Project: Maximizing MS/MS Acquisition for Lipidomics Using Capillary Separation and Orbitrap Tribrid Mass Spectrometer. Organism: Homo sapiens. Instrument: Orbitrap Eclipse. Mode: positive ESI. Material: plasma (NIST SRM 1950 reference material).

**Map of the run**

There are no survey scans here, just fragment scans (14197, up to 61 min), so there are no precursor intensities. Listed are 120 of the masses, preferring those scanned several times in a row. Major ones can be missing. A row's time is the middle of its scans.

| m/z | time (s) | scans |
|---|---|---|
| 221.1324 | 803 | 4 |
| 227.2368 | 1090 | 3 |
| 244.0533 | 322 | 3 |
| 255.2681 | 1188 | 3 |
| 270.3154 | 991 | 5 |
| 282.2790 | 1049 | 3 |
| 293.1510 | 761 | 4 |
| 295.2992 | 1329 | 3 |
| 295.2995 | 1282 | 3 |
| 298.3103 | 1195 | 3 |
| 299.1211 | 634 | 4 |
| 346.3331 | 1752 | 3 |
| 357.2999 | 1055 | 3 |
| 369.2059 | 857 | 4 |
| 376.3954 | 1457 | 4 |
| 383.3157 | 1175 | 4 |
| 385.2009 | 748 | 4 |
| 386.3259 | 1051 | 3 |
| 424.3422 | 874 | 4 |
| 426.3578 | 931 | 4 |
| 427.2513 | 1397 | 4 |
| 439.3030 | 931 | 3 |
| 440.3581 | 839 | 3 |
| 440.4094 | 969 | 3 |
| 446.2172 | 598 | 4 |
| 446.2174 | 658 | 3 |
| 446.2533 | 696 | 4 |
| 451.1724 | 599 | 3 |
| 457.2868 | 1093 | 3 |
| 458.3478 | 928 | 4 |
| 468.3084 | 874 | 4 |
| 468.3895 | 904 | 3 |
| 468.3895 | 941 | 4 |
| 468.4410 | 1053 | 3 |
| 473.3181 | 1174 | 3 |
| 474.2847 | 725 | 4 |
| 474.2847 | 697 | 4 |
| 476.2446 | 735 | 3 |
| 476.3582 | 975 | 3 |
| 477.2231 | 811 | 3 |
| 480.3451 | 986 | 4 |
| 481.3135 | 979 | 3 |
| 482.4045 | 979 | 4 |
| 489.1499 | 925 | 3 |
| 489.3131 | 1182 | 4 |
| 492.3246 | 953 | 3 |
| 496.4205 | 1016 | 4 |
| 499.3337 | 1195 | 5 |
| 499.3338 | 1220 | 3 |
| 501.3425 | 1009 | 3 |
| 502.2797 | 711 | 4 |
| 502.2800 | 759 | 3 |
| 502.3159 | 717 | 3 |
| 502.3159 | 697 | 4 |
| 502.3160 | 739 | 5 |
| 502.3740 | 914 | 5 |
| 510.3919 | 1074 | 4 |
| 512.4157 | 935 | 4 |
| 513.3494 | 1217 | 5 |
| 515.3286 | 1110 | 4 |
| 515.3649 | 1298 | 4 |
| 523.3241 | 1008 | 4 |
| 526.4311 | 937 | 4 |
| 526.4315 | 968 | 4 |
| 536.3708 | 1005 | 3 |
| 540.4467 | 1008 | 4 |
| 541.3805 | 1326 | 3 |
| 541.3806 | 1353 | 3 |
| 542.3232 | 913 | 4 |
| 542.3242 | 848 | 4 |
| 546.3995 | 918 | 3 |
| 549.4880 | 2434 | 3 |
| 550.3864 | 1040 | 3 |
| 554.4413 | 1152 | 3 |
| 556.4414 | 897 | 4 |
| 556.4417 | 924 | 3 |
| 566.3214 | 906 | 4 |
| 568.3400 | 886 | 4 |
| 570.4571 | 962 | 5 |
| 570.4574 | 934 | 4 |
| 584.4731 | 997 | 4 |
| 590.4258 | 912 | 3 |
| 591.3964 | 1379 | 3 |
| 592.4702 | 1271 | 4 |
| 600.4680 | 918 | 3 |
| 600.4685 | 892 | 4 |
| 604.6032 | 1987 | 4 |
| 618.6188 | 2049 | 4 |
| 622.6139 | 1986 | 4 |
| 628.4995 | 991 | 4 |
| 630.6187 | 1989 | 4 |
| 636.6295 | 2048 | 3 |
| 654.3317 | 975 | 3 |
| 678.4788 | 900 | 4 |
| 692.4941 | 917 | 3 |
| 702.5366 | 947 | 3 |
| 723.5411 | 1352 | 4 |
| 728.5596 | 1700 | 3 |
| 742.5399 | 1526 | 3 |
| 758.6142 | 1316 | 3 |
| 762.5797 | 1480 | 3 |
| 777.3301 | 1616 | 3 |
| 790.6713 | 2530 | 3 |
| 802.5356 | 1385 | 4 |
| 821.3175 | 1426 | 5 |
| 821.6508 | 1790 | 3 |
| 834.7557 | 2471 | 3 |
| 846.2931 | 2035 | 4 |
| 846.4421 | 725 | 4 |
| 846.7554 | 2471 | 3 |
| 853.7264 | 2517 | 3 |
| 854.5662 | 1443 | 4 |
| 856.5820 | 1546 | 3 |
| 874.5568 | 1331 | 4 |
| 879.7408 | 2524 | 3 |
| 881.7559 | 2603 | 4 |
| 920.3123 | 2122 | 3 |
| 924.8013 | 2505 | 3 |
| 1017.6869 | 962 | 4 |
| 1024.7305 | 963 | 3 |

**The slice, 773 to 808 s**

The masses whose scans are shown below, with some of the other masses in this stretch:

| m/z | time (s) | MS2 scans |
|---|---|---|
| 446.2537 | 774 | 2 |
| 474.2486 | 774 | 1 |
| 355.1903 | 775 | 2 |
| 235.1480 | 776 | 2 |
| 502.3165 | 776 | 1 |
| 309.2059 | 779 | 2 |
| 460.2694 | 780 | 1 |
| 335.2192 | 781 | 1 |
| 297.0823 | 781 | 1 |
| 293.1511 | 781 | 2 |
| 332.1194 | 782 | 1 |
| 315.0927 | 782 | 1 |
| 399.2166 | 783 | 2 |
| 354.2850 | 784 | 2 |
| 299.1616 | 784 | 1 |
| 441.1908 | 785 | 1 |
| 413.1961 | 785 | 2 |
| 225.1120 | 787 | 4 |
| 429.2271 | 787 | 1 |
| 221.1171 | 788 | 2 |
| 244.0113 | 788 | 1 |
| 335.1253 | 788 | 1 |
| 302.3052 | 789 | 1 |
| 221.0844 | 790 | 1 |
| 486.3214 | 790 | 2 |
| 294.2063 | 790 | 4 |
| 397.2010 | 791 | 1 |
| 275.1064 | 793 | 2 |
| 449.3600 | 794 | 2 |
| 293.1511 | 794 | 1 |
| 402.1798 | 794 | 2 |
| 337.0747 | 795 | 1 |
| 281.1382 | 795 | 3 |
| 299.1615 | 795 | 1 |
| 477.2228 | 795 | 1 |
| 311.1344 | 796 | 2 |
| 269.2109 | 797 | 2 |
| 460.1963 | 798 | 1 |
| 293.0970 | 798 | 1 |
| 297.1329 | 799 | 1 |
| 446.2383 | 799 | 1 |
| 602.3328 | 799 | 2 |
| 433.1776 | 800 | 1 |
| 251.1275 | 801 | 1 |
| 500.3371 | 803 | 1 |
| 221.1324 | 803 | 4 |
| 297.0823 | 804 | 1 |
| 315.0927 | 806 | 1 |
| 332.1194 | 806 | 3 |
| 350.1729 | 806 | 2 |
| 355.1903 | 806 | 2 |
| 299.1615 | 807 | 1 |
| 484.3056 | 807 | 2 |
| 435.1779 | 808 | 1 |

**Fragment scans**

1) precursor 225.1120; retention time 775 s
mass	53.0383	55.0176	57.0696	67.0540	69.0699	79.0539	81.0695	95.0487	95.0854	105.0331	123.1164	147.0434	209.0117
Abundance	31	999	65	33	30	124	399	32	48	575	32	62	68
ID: Ion C12H17O4+, likely [M+H]+ of C12H16O4; structure open. Estimated probability 0.91.
Possible structures for C12H16O4 [M+H]+ (probability): 0.08 (2-prop-2-enoyloxycyclohexyl) prop-2-enoate, C=CC(=O)OC1CCCCC1OC(=O)C=C; 0.08 (4-prop-2-enoyloxycyclohexyl) prop-2-enoate, C=CC(=O)OC1CCC(OC(=O)C=C)CC1; 0.03 (3-prop-2-enoyloxycyclohexyl) prop-2-enoate, C=CC(=O)OC1CCCC(OC(=O)C=C)C1; 0.81 not listed

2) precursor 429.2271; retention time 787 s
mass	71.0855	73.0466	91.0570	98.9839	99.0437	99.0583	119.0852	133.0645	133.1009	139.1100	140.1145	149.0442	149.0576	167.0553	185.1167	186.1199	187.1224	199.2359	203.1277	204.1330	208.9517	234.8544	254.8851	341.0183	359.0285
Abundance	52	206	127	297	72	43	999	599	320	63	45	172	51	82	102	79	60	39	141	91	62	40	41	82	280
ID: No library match. No formula scored well. Low-mass fragments fit 149.0442 C5H9O5+, 133.1009 C10H13+, 119.0852 C9H11+, 99.0437 C5H7O2+, 71.0855 C5H11+.

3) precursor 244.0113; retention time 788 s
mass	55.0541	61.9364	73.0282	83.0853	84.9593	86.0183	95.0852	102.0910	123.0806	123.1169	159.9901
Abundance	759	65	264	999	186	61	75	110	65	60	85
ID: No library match. No formula scored well. Low-mass fragments fit 73.0282 C3H5O2+.

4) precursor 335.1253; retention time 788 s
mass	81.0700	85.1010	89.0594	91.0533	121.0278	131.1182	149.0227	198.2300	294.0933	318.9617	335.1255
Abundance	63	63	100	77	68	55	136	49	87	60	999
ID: [M+Na]+ of C19H20O4; a weak lead is Benzyl butyl phthalate, CCCCOC(=O)c1ccccc1C(=O)OCc1ccccc1 or something close to it. Estimated probability 0.62.

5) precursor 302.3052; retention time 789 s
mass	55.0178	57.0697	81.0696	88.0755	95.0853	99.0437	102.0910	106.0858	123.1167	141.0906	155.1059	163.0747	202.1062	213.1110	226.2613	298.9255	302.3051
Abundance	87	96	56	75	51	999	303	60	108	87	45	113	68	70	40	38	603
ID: Ion formula C18H40NO2+; adduct and structure open.

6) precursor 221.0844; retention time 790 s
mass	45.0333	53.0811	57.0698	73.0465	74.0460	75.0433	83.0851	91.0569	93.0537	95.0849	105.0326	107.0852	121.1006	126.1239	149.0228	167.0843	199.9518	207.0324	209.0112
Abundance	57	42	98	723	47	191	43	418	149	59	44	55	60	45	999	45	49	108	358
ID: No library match. No formula scored well. Low-mass fragments fit 107.0852 C8H11+, 95.0849 C7H11+, 75.0433 C3H7O2+, 57.0698 C4H9+, 45.0333 C2H5O+.

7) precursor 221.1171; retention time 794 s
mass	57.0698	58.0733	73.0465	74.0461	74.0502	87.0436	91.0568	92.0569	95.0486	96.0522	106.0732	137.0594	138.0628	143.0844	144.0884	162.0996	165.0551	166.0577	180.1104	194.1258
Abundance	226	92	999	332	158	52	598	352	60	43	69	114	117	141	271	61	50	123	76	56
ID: Ion C13H17O3+, likely [M+H]+ of C13H16O3; structure open. Some main peaks are unassigned, so the spectrum may be mixed.

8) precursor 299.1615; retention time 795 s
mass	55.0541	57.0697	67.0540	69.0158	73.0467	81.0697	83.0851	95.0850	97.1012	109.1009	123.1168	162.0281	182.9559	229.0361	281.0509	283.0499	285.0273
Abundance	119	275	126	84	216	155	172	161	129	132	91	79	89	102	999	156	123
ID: Ion formula C17H24NaO3+; adduct and structure open. This ion alone may not settle the call.

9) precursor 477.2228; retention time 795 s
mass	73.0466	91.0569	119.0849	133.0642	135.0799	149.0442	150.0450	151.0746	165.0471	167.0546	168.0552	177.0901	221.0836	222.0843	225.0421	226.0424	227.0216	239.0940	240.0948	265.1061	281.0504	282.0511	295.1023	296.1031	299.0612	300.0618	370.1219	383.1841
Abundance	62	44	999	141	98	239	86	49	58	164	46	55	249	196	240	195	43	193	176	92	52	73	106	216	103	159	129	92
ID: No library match. No formula scored well. Low-mass fragments fit 149.0442 C5H9O5+, 135.0799 C9H11O+, 119.0849 C9H11+.

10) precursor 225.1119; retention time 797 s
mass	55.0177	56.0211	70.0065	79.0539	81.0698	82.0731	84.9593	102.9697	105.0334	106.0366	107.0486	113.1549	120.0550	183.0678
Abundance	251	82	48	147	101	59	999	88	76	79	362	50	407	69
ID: Ion formula C12H17O4+; adduct and structure open. A better scan would help confirm this. Some main peaks are unassigned, so the spectrum may be mixed.

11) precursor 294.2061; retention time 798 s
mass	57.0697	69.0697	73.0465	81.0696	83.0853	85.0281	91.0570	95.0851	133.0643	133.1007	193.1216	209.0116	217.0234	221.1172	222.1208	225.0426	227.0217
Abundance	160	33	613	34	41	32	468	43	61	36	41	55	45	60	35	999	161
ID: Best ion formula, uncertain: C17H28NO3+. Some main peaks are unassigned, so the spectrum may be mixed.

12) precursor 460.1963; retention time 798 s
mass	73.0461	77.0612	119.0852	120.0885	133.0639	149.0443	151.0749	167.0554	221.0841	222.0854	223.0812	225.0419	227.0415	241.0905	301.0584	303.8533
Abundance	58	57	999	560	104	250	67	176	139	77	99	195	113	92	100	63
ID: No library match. No formula scored well. Low-mass fragments fit 149.0443 C5H9O5+, 119.0852 C9H11+.

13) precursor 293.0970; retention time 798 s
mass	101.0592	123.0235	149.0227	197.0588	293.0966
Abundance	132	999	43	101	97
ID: Ion C19H14FO2+, likely [M+H]+ of C19H13FO2; structure open. Estimated probability 0.98. Class: Benzene and substituted derivatives.
Possible structures for C19H13FO2 [M+H]+ (probability): 0.13 (2-fluorophenyl)-(4-phenoxyphenyl)methanone, O=C(c1ccc(Oc2ccccc2)cc1)c1ccccc1F; 0.05 (4-fluorophenyl)-(4-phenoxyphenyl)methanone, O=C(c1ccc(F)cc1)c1ccc(Oc2ccccc2)cc1; 0.82 not listed

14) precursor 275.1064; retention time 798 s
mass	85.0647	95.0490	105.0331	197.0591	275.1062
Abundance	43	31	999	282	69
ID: Best ion formula, uncertain: C19H15O2+. Estimated probability 0.83. Class: Benzene and substituted derivatives.
Possible structures for C19H14O2 [M+H]+ (probability): 0.13 [4-(4-hydroxyphenyl)phenyl]-phenylmethanone, O=C(c1ccccc1)c1ccc(-c2ccc(O)cc2)cc1; 0.09 9-phenylxanthen-9-ol, OC1(c2ccccc2)c2ccccc2Oc2ccccc21; 0.78 not listed

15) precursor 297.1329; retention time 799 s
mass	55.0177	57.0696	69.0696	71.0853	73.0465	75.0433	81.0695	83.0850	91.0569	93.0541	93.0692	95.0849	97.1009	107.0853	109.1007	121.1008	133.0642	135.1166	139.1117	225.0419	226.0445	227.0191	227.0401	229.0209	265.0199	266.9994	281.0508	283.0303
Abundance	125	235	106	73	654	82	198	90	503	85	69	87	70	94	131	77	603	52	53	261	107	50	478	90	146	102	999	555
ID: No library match. No formula scored well. Low-mass fragments fit 109.1007 C8H13+, 81.0695 C6H9+, 69.0696 C5H9+, 57.0696 C4H9+, 55.0177 C3H3O+.

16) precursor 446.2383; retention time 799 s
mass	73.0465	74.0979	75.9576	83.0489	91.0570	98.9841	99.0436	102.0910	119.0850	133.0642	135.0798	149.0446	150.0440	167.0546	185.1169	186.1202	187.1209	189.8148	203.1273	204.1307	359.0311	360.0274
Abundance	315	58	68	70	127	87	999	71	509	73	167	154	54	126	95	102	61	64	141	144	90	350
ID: Best ion formula, uncertain: C21H36NO9+. Estimated probability 0.73.

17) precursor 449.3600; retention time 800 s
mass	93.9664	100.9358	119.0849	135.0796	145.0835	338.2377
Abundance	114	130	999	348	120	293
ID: Ion C26H50NaO4+, likely [M+Na]+ of C26H50O4; structure open. Estimated probability 0.92. Class: Fatty Acyls. This ion alone may not settle the call.

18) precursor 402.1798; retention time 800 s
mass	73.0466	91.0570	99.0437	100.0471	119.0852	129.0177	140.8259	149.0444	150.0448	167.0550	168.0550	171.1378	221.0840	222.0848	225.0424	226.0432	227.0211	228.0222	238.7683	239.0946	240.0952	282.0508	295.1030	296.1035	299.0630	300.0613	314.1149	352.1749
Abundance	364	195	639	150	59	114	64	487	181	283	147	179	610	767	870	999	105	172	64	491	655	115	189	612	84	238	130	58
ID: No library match. No formula scored well. Low-mass fragments fit 171.1378 C10H19O2+, 168.0550 C10H6N3+, 149.0444 C5H9O5+, 119.0852 C9H11+, 99.0437 C5H7O2+.

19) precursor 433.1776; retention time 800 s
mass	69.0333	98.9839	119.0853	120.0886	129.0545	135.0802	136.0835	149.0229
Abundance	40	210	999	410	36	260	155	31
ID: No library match. No formula scored well. Low-mass fragments fit 135.0802 C9H11O+, 119.0853 C9H11+.

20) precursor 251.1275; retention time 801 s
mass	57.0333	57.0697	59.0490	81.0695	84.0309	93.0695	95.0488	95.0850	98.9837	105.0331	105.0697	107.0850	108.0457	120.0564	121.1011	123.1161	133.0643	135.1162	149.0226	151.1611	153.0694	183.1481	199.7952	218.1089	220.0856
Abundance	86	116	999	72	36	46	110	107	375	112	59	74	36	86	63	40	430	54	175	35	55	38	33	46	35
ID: Ion C14H19O4+, likely [M+H]+ of C14H18O4; structure open. Estimated probability 0.89.
Possible structures for C14H18O4 [M+H]+ (probability): 0.26 Dipropyl phthalate, CCCOC(=O)c1ccccc1C(=O)OCCC; 0.06 CC1COC(c2ccc(C3OCC(C)O3)cc2)O1; 0.03 ethyl 2-(4-acetylphenoxy)-2-methylpropanoate, CCOC(=O)C(C)(C)Oc1ccc(C(C)=O)cc1; 0.03 CC(C)(O)C(=O)c1ccc(C(=O)C(C)(C)O)cc1; 0.62 not listed

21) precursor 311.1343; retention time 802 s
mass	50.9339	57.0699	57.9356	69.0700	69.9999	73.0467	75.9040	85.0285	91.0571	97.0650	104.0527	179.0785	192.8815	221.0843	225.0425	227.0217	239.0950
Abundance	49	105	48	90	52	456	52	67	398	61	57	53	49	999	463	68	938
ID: Likely siloxane background ion. Estimated probability 0.95.

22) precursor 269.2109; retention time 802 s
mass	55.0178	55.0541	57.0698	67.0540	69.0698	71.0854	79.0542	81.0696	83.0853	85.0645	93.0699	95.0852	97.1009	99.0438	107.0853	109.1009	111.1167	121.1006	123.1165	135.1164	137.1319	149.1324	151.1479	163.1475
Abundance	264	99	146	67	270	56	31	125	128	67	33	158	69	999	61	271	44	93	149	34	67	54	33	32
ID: Ion formula C16H29O3+; adduct and structure open. Estimated probability 0.99.

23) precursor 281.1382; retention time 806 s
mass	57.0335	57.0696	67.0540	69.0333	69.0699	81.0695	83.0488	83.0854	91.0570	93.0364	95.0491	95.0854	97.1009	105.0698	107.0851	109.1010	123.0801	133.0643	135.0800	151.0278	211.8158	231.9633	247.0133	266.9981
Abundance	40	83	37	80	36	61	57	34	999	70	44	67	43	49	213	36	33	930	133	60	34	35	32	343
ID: Ion C15H21O5+, likely [M+H]+ of C15H20O5; structure open.

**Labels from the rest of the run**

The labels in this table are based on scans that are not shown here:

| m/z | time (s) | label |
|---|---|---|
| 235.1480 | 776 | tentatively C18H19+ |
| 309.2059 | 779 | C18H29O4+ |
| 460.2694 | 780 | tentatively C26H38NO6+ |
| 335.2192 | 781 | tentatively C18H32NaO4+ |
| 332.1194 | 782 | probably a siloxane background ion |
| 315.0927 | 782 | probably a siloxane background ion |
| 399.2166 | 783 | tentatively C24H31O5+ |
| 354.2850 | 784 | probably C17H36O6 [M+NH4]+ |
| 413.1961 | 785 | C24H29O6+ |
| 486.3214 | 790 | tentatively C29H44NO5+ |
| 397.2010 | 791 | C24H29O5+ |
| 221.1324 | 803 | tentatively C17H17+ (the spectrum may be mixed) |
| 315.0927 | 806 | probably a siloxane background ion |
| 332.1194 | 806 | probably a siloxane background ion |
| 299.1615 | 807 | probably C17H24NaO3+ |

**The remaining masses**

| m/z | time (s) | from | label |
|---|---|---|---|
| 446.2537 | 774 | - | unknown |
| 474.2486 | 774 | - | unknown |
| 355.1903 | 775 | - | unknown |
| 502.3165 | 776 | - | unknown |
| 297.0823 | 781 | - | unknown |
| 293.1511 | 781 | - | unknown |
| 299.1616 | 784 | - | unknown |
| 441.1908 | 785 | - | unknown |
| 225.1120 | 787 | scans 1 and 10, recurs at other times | probably C12H16O4 [M+H]+ (perhaps background, or a peak's tail) |
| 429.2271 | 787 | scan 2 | unknown |
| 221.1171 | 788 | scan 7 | probably C13H16O3 [M+H]+ (the spectrum may be mixed) |
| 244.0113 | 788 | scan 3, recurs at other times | unknown (perhaps background, or a peak's tail) |
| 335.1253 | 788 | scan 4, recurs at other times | tentatively Benzyl butyl phthalate or an isomer, C19H20O4 [M+Na]+, usually a lab contaminant (perhaps background, or a peak's tail) |
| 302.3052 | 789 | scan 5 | probably C18H40NO2+ |
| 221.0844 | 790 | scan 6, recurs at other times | unknown (perhaps background, or a peak's tail) |
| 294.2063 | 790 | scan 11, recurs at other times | tentatively C17H28NO3+ (the spectrum may be mixed) (perhaps background, or a peak's tail) |
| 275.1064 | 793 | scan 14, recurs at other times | tentatively C19H15O2+ (perhaps background, or a peak's tail) |
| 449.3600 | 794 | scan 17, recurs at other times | probably C26H50O4 [M+Na]+ (perhaps background, or a peak's tail) |
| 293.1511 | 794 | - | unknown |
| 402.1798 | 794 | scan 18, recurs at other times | unknown (perhaps background, or a peak's tail) |
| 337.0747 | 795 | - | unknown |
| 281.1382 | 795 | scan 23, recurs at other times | probably C15H20O5 [M+H]+ (perhaps background, or a peak's tail) |
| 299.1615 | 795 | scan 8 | probably C17H24NaO3+ |
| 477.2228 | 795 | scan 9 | unknown |
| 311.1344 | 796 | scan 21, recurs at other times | probably a siloxane background ion (perhaps background, or a peak's tail) |
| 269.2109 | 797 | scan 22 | C16H29O3+ |
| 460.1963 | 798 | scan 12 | unknown |
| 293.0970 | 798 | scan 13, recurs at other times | probably C19H13FO2 [M+H]+ (perhaps background, or a peak's tail) |
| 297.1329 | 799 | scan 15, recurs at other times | unknown (perhaps background, or a peak's tail) |
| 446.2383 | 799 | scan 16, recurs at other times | tentatively C21H36NO9+ (perhaps background, or a peak's tail) |
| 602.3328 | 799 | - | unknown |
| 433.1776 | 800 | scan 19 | unknown |
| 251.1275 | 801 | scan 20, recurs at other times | probably C14H18O4 [M+H]+ (perhaps background, or a peak's tail) |
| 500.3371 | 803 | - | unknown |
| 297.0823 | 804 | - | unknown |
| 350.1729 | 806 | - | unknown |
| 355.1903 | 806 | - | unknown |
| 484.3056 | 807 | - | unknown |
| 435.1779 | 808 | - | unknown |